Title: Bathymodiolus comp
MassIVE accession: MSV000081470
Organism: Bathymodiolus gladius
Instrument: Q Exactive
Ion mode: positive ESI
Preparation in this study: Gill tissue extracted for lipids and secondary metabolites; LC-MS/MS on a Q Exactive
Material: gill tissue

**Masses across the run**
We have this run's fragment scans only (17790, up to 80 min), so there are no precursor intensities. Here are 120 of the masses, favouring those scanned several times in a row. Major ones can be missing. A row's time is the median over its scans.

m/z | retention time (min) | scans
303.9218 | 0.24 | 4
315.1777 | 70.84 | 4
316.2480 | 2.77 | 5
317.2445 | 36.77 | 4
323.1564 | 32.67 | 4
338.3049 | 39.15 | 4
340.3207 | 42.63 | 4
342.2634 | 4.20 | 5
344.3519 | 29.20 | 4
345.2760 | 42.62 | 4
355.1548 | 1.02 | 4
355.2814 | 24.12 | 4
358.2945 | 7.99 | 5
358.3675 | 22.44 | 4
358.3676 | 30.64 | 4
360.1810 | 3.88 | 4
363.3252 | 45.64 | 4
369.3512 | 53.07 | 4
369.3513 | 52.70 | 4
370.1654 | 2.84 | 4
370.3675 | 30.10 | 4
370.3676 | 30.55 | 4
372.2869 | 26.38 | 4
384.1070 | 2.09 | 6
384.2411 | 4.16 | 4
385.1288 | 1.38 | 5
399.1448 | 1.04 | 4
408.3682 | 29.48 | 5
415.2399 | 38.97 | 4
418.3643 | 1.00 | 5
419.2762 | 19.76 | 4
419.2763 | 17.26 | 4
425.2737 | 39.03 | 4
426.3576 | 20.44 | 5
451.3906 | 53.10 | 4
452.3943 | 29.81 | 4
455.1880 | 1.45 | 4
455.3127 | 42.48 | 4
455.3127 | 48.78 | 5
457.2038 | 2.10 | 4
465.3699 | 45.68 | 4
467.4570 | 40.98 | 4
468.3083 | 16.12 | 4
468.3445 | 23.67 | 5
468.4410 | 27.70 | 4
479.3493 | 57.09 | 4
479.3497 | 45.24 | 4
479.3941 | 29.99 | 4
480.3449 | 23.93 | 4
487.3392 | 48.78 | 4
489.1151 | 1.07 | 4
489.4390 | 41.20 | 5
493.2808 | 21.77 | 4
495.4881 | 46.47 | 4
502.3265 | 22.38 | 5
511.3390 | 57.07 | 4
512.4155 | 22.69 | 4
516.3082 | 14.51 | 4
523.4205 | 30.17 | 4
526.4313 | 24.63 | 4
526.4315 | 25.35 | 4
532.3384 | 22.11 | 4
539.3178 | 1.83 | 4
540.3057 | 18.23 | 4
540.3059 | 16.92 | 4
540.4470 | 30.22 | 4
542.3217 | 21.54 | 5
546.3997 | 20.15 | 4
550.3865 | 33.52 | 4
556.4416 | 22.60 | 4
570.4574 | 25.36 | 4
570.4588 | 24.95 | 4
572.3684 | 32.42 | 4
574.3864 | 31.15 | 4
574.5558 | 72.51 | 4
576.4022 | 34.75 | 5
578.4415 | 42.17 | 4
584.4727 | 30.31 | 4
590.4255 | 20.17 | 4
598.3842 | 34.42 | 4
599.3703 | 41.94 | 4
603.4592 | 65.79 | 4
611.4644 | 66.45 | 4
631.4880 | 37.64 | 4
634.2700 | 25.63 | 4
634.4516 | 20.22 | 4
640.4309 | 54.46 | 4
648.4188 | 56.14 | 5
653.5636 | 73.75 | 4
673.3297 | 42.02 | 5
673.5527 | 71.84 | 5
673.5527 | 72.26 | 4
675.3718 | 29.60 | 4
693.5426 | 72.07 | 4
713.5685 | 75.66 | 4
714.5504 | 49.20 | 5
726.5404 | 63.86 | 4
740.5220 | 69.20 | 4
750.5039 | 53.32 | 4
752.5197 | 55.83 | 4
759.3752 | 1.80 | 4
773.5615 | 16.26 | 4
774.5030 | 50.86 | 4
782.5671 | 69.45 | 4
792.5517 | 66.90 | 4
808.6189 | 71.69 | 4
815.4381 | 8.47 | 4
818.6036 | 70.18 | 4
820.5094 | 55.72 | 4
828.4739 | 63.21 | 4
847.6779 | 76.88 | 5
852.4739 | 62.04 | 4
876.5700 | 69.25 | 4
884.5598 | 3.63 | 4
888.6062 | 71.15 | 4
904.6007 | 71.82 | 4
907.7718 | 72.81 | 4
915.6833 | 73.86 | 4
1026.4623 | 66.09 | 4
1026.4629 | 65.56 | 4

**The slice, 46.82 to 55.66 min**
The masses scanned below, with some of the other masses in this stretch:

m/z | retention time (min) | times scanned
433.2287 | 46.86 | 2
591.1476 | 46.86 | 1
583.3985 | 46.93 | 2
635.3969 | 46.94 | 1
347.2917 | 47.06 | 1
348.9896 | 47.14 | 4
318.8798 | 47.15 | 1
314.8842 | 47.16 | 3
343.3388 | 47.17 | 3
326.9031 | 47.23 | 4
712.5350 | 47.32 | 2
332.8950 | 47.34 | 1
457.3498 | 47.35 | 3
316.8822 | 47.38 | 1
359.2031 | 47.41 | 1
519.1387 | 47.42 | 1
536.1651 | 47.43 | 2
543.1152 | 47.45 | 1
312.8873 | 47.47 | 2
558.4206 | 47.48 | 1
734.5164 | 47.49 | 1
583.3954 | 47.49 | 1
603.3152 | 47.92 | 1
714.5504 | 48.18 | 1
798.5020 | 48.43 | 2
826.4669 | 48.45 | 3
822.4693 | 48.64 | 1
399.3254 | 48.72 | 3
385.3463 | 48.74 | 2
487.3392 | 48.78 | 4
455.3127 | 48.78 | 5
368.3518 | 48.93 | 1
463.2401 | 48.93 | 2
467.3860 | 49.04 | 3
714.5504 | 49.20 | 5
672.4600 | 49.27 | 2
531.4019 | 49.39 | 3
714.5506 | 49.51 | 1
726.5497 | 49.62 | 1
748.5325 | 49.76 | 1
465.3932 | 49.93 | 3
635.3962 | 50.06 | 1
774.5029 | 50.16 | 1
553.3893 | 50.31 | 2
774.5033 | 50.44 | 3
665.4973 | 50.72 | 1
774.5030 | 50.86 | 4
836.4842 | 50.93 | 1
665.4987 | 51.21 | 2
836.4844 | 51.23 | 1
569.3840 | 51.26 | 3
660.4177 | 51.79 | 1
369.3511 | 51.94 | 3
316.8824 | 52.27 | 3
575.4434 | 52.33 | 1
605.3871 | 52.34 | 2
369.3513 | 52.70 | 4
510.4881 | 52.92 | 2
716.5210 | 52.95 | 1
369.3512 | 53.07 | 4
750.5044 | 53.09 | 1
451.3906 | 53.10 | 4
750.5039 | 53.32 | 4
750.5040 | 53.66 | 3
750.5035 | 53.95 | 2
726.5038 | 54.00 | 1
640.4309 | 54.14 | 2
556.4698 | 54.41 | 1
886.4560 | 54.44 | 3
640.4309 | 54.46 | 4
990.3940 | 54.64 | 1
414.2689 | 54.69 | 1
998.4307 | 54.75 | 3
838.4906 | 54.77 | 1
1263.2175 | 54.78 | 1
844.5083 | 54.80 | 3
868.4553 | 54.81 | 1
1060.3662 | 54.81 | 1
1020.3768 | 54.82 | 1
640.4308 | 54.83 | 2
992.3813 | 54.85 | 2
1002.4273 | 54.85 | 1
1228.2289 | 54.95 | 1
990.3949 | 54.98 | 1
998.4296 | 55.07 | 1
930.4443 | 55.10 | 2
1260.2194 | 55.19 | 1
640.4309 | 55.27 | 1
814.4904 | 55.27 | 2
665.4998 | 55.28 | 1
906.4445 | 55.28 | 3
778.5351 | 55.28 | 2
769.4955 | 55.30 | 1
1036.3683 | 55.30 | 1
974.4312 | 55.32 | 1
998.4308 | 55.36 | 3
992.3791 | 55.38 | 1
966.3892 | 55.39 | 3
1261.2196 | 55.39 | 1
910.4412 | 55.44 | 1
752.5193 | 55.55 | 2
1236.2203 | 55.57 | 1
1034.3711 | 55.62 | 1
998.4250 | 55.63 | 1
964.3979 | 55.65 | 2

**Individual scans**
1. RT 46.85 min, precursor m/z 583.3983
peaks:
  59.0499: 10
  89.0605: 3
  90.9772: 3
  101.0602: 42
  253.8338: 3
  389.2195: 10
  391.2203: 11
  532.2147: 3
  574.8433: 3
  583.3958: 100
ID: Small ions: 101.0602 C5H9O2+, 89.0605 C4H9O2+.

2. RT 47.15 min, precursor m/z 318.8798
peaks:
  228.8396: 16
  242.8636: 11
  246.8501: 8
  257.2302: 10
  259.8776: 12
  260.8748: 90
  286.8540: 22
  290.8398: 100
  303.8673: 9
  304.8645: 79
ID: Reads as inorganic or metal-containing ion. (p = 0.80)

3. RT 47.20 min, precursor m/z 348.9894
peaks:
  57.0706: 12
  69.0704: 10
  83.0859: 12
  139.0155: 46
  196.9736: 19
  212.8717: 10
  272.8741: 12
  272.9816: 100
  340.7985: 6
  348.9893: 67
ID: Composition C9H18Cl3NaO4P+; not identified further.

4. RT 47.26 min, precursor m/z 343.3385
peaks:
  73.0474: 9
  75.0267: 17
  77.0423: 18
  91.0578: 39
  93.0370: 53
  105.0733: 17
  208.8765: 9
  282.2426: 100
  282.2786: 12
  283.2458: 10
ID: Unassigned.

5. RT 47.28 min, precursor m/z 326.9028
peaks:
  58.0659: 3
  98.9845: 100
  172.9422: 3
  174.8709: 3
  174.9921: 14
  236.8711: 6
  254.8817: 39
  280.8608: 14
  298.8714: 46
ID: Reads as inorganic or metal-containing ion. (p = 0.80)

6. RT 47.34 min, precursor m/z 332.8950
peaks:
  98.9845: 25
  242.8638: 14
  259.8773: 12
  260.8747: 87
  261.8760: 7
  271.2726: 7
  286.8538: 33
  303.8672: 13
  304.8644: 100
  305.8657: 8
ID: Reads as inorganic or metal-containing ion. (p = 0.80)

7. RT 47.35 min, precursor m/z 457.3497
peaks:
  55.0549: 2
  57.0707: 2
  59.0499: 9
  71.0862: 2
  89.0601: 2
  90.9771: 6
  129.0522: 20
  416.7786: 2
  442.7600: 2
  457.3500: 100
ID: Small ions: 89.0601 C4H9O2+, 71.0862 C5H11+, 55.0549 C4H7+.

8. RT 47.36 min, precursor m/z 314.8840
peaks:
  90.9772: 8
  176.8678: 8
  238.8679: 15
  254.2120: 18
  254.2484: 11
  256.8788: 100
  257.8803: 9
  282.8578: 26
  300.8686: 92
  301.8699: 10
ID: Reads as inorganic or metal-containing ion. (p = 0.80)

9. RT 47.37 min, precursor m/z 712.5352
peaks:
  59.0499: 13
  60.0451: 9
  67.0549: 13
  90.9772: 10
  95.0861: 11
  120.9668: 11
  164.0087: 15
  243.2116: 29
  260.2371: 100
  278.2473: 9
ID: A weak lead: HexCer 34:3;O3, C40H73NO9, [M+H]+. (p = 0.60).
Annotated peaks: 260.2371 C18H30N+; 243.2116 C18H27+; 95.0861 C7H11+; 67.0549 C5H7+; 60.0451 C2H6NO+; 59.0499 C3H7O+

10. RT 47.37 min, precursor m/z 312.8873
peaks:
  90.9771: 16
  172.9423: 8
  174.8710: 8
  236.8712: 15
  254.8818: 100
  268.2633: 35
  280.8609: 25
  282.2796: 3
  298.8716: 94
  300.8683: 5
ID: Reads as inorganic or metal-containing ion. (p = 0.80)

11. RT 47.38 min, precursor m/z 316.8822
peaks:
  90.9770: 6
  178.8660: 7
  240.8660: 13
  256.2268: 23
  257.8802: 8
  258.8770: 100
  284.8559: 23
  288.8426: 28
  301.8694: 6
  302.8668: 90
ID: Reads as inorganic or metal-containing ion. (p = 0.80)

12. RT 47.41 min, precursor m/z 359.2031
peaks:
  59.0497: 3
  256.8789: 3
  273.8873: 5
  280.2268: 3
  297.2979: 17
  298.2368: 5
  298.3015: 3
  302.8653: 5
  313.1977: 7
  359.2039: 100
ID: Losses from the precursor: CH2O2 to 313.1977. Small ions: 59.0497 C3H7O+.

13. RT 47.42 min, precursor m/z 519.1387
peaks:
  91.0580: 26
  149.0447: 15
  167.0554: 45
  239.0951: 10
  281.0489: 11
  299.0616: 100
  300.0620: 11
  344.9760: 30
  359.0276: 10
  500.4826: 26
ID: Small ions: 149.0447 C5H9O5+.

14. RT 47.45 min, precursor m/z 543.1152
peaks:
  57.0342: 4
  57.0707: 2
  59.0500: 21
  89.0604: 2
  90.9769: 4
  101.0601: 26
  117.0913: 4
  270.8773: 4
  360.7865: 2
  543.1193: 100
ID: Small ions: 117.0913 C6H13O2+, 101.0601 C5H9O2+, 89.0604 C4H9O2+.

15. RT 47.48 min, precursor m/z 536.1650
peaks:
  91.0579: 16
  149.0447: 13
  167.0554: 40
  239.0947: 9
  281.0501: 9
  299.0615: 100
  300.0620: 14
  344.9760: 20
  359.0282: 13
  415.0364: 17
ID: Reads as siloxane background ion. (p = 0.95)

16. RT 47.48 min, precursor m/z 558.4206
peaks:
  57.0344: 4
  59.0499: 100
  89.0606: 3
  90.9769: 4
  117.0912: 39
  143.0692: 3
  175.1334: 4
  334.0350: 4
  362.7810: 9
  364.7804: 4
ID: [M+NH4]+ of C27H56O10; best candidate, uncertain: PPG (9), CC(O)COC(C)COC(C)COC(C)COC(C)COC(C)COC(C)COC(C)COC(C)CO. (p = 0.58). Class: Organooxygen compounds.
Chance of each structure for C27H56O10 [M+NH4]+: 58% PPG (9), CC(O)COC(C)COC(C)COC(C)COC(C)COC(C)COC(C)COC(C)COC(C)CO; 42% not listed
Annotated peaks: 117.0912 C6H13O2+; 59.0499 C3H7O+

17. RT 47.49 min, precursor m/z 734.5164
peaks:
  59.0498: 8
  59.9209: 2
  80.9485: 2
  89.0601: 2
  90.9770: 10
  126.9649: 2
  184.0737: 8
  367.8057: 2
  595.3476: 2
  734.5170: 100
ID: Small ions: 89.0601 C4H9O2+, 59.0498 C3H7O+.

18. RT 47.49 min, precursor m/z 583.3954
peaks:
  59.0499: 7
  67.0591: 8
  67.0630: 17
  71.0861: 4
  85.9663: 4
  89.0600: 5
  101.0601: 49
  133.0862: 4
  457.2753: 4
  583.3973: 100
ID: Small ions: 133.0862 C6H13O3+, 101.0601 C5H9O2+, 89.0600 C4H9O2+, 71.0861 C5H11+.

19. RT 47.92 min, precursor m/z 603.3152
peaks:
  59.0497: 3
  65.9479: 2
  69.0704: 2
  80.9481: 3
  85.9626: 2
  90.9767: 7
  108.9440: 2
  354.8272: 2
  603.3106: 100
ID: Small ions: 69.0704 C5H9+, 59.0497 C3H7O+.

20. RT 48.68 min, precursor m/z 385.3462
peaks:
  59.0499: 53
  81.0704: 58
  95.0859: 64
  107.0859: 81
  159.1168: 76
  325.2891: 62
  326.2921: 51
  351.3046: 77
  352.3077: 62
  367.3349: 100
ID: Composition C27H45O+; not identified further. (p = 1.00). Class: Steroids and steroid derivatives.
Annotated peaks: 351.3046 C26H39+; 325.2891 C24H37+ (C3H8O lost); 159.1168 C12H15+; 107.0859 C8H11+; 95.0859 C7H11+; 81.0704 C6H9+; 59.0499 C3H7O+

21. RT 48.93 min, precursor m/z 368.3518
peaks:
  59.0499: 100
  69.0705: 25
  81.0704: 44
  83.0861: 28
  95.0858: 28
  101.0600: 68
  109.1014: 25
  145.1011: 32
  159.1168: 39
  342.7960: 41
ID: Small ions: 159.1168 C12H15+, 145.1011 C11H13+, 109.1014 C8H13+, 101.0600 C5H9O2+, 95.0858 C7H11+, 83.0861 C6H11+, 81.0704 C6H9+, 69.0705 C5H9+.

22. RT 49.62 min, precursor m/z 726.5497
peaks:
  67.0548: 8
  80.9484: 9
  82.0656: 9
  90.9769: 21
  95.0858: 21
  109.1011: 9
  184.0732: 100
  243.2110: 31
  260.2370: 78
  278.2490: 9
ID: Small ions: 109.1011 C8H13+, 95.0858 C7H11+, 82.0656 C5H8N+, 67.0548 C5H7+.

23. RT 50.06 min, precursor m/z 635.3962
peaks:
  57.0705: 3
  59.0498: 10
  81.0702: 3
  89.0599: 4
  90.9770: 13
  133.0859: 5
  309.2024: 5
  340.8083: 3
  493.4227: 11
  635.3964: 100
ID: Small ions: 133.0859 C6H13O3+, 89.0599 C4H9O2+, 81.0702 C6H9+, 59.0498 C3H7O+, 57.0705 C4H9+.

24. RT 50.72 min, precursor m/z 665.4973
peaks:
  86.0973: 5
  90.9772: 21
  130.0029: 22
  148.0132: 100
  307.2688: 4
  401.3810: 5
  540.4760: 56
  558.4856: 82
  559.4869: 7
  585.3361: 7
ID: Likely formula C36H71N2O5P ([M+Na]+, ion C36H71N2NaO5P+). Another ion of the same compound would help confirm this. (p = 0.81).
Annotated peaks: 540.4760 C34H63NNaO2+; 148.0132 C2H8NNaO3P+; 86.0973 C5H12N+

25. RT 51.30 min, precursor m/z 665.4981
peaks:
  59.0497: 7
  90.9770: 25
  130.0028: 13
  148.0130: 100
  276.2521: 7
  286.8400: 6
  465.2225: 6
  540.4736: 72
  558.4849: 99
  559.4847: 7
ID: Composition C36H71N2NaO5P+; not identified further. Another ion of the same compound would help confirm this.

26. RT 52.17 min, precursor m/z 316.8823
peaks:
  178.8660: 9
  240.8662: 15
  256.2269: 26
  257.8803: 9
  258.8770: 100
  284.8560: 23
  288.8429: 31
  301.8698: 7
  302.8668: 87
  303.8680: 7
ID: Reads as inorganic or metal-containing ion. (p = 0.80)

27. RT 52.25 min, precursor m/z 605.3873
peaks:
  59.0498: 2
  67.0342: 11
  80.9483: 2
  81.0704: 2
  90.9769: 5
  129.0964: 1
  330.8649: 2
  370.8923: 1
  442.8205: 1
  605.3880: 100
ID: Small ions: 81.0704 C6H9+, 59.0498 C3H7O+.

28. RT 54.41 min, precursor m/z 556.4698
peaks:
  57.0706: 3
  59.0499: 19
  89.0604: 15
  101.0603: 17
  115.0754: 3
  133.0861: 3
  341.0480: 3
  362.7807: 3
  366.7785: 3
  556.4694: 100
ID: Small ions: 133.0861 C6H13O3+, 115.0754 C6H11O2+, 101.0603 C5H9O2+, 89.0604 C4H9O2+, 57.0706 C4H9+.

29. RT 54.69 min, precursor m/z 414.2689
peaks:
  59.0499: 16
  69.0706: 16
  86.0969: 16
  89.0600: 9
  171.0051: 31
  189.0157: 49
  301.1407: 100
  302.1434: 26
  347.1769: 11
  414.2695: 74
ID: Small ions: 89.0600 C4H9O2+, 86.0969 C5H12N+, 69.0706 C5H9+.

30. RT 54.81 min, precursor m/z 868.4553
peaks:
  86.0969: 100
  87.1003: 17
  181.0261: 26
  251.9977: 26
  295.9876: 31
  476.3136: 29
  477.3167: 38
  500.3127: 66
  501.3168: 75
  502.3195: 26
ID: Small ions: 86.0969 C5H12N+.

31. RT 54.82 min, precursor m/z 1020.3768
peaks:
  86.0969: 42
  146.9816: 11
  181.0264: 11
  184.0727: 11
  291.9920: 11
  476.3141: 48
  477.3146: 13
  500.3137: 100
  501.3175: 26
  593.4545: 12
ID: Small ions: 86.0969 C5H12N+.

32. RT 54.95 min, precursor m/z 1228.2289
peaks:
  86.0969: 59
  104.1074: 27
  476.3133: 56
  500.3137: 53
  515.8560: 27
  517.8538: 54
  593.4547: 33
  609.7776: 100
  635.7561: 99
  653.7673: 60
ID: Small ions: 104.1074 C5H14NO+, 86.0969 C5H12N+.

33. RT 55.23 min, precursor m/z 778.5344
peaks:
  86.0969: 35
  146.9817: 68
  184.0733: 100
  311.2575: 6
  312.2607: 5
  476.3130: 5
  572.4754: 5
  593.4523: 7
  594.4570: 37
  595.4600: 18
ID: Probably PC 36:6, C44H76NO8P, as [M+H]+. (p = 0.83).
Annotated peaks: 184.0733 C5H15NO4P+; 86.0969 C5H12N+

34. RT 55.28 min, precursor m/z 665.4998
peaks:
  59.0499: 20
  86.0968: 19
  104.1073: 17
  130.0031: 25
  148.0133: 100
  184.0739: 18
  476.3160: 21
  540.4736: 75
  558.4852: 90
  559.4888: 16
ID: Likely formula C36H71N2O5P ([M+Na]+, ion C36H71N2NaO5P+). Another ion of the same compound would help confirm this. (p = 0.82).
Annotated peaks: 148.0133 C2H8NNaO3P+; 104.1073 C5H14NO+; 86.0968 C5H12N+; 59.0499 C3H7O+

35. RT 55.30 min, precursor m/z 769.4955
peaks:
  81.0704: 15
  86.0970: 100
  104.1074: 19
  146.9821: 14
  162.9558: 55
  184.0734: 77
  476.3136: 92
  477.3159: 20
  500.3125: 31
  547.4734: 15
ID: Small ions: 104.1074 C5H14NO+, 86.0970 C5H12N+, 81.0704 C6H9+.

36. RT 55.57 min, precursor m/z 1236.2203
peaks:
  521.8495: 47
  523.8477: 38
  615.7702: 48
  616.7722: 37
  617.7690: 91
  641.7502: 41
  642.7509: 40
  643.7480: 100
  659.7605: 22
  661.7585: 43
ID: No annotation.

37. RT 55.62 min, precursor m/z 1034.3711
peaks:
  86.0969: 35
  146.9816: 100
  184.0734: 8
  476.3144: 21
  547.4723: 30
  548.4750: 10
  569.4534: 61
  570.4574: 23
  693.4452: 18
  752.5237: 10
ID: Small ions: 86.0969 C5H12N+.

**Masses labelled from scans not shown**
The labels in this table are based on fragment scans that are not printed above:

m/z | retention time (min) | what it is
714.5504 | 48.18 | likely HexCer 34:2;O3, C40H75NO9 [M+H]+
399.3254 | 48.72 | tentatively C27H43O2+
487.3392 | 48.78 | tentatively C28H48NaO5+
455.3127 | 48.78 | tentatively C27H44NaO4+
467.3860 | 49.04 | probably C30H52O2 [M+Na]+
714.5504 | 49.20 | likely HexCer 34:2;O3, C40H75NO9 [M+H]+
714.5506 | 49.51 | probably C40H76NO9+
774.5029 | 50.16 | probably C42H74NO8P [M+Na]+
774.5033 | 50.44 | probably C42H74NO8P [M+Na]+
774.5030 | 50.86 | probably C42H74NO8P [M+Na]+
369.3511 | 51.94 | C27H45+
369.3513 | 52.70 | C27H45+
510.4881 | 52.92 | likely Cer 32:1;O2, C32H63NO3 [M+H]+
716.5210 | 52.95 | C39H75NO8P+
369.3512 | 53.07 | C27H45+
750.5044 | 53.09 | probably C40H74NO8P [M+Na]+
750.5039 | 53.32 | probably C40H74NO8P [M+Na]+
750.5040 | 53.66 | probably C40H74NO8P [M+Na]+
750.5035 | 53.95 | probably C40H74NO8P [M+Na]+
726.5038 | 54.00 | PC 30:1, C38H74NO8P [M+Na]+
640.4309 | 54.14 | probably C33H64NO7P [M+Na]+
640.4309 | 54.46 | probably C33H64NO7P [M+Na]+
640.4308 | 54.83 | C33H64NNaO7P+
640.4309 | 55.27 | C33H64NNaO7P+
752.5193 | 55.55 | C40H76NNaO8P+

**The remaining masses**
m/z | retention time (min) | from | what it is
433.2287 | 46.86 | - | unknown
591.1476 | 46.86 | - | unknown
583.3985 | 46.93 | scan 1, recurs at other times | unknown (perhaps background, or a peak's tail)
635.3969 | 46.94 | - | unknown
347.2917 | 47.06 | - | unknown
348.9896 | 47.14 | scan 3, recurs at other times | probably C9H18Cl3NaO4P+ (perhaps background, or a peak's tail)
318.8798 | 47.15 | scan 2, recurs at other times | probably an inorganic or metal-containing ion (perhaps background, or a peak's tail)
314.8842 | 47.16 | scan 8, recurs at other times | probably an inorganic or metal-containing ion (perhaps background, or a peak's tail)
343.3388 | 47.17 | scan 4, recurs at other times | unknown (perhaps background, or a peak's tail)
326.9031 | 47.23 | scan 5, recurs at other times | probably an inorganic or metal-containing ion (perhaps background, or a peak's tail)
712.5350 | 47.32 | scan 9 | tentatively HexCer 34:3;O3, C40H73NO9 [M+H]+
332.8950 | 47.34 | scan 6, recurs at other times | probably an inorganic or metal-containing ion (perhaps background, or a peak's tail)
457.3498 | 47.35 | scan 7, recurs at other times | unknown (perhaps background, or a peak's tail)
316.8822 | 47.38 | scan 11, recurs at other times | probably an inorganic or metal-containing ion (perhaps background, or a peak's tail)
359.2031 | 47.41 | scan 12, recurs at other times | unknown (perhaps background, or a peak's tail)
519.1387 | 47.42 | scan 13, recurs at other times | unknown (perhaps background, or a peak's tail)
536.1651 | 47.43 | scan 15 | probably a siloxane background ion
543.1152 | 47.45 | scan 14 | unknown
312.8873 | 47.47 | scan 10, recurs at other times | probably an inorganic or metal-containing ion (perhaps background, or a peak's tail)
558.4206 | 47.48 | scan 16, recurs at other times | tentatively PPG (9), C27H56O10 [M+NH4]+, usually a lab contaminant (perhaps background, or a peak's tail)
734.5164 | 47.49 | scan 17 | unknown
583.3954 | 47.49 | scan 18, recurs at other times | unknown (perhaps background, or a peak's tail)
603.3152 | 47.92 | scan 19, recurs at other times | unknown (perhaps background, or a peak's tail)
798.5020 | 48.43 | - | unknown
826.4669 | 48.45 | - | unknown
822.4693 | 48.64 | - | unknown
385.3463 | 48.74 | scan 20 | C27H45O+
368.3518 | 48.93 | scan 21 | unknown
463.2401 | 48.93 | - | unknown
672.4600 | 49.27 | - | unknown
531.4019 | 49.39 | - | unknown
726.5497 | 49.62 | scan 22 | unknown
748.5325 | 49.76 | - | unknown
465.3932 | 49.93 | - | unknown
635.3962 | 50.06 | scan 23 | unknown
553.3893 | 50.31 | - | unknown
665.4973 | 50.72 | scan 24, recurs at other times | probably C36H71N2O5P [M+Na]+ (perhaps background, or a peak's tail)
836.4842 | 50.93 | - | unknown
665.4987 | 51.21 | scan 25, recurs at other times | probably C36H71N2NaO5P+ (perhaps background, or a peak's tail)
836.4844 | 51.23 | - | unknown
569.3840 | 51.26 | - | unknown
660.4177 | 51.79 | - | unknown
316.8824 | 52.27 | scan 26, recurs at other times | probably an inorganic or metal-containing ion (perhaps background, or a peak's tail)
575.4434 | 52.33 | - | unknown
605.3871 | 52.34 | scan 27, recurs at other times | unknown (perhaps background, or a peak's tail)
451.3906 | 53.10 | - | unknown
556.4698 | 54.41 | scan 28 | unknown
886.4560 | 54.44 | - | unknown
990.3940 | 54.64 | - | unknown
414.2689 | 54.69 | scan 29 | unknown
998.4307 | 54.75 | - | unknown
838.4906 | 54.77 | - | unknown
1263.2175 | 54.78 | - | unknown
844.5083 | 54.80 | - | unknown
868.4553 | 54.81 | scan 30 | unknown
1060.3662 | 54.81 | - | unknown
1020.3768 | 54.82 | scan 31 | unknown
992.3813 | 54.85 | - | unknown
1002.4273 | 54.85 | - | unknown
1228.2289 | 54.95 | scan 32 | unknown
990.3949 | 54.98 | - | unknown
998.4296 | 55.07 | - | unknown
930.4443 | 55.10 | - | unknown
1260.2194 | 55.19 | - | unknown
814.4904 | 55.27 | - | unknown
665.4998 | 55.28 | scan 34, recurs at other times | probably C36H71N2O5P [M+Na]+ (perhaps background, or a peak's tail)
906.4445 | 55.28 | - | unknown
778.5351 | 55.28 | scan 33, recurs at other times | likely PC 36:6, C44H76NO8P [M+H]+ (perhaps background, or a peak's tail)
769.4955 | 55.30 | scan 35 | unknown
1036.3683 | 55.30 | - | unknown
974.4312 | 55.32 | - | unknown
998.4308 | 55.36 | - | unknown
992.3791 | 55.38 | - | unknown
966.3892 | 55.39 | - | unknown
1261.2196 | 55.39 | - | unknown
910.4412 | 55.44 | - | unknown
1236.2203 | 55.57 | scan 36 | unknown
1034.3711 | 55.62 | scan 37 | unknown
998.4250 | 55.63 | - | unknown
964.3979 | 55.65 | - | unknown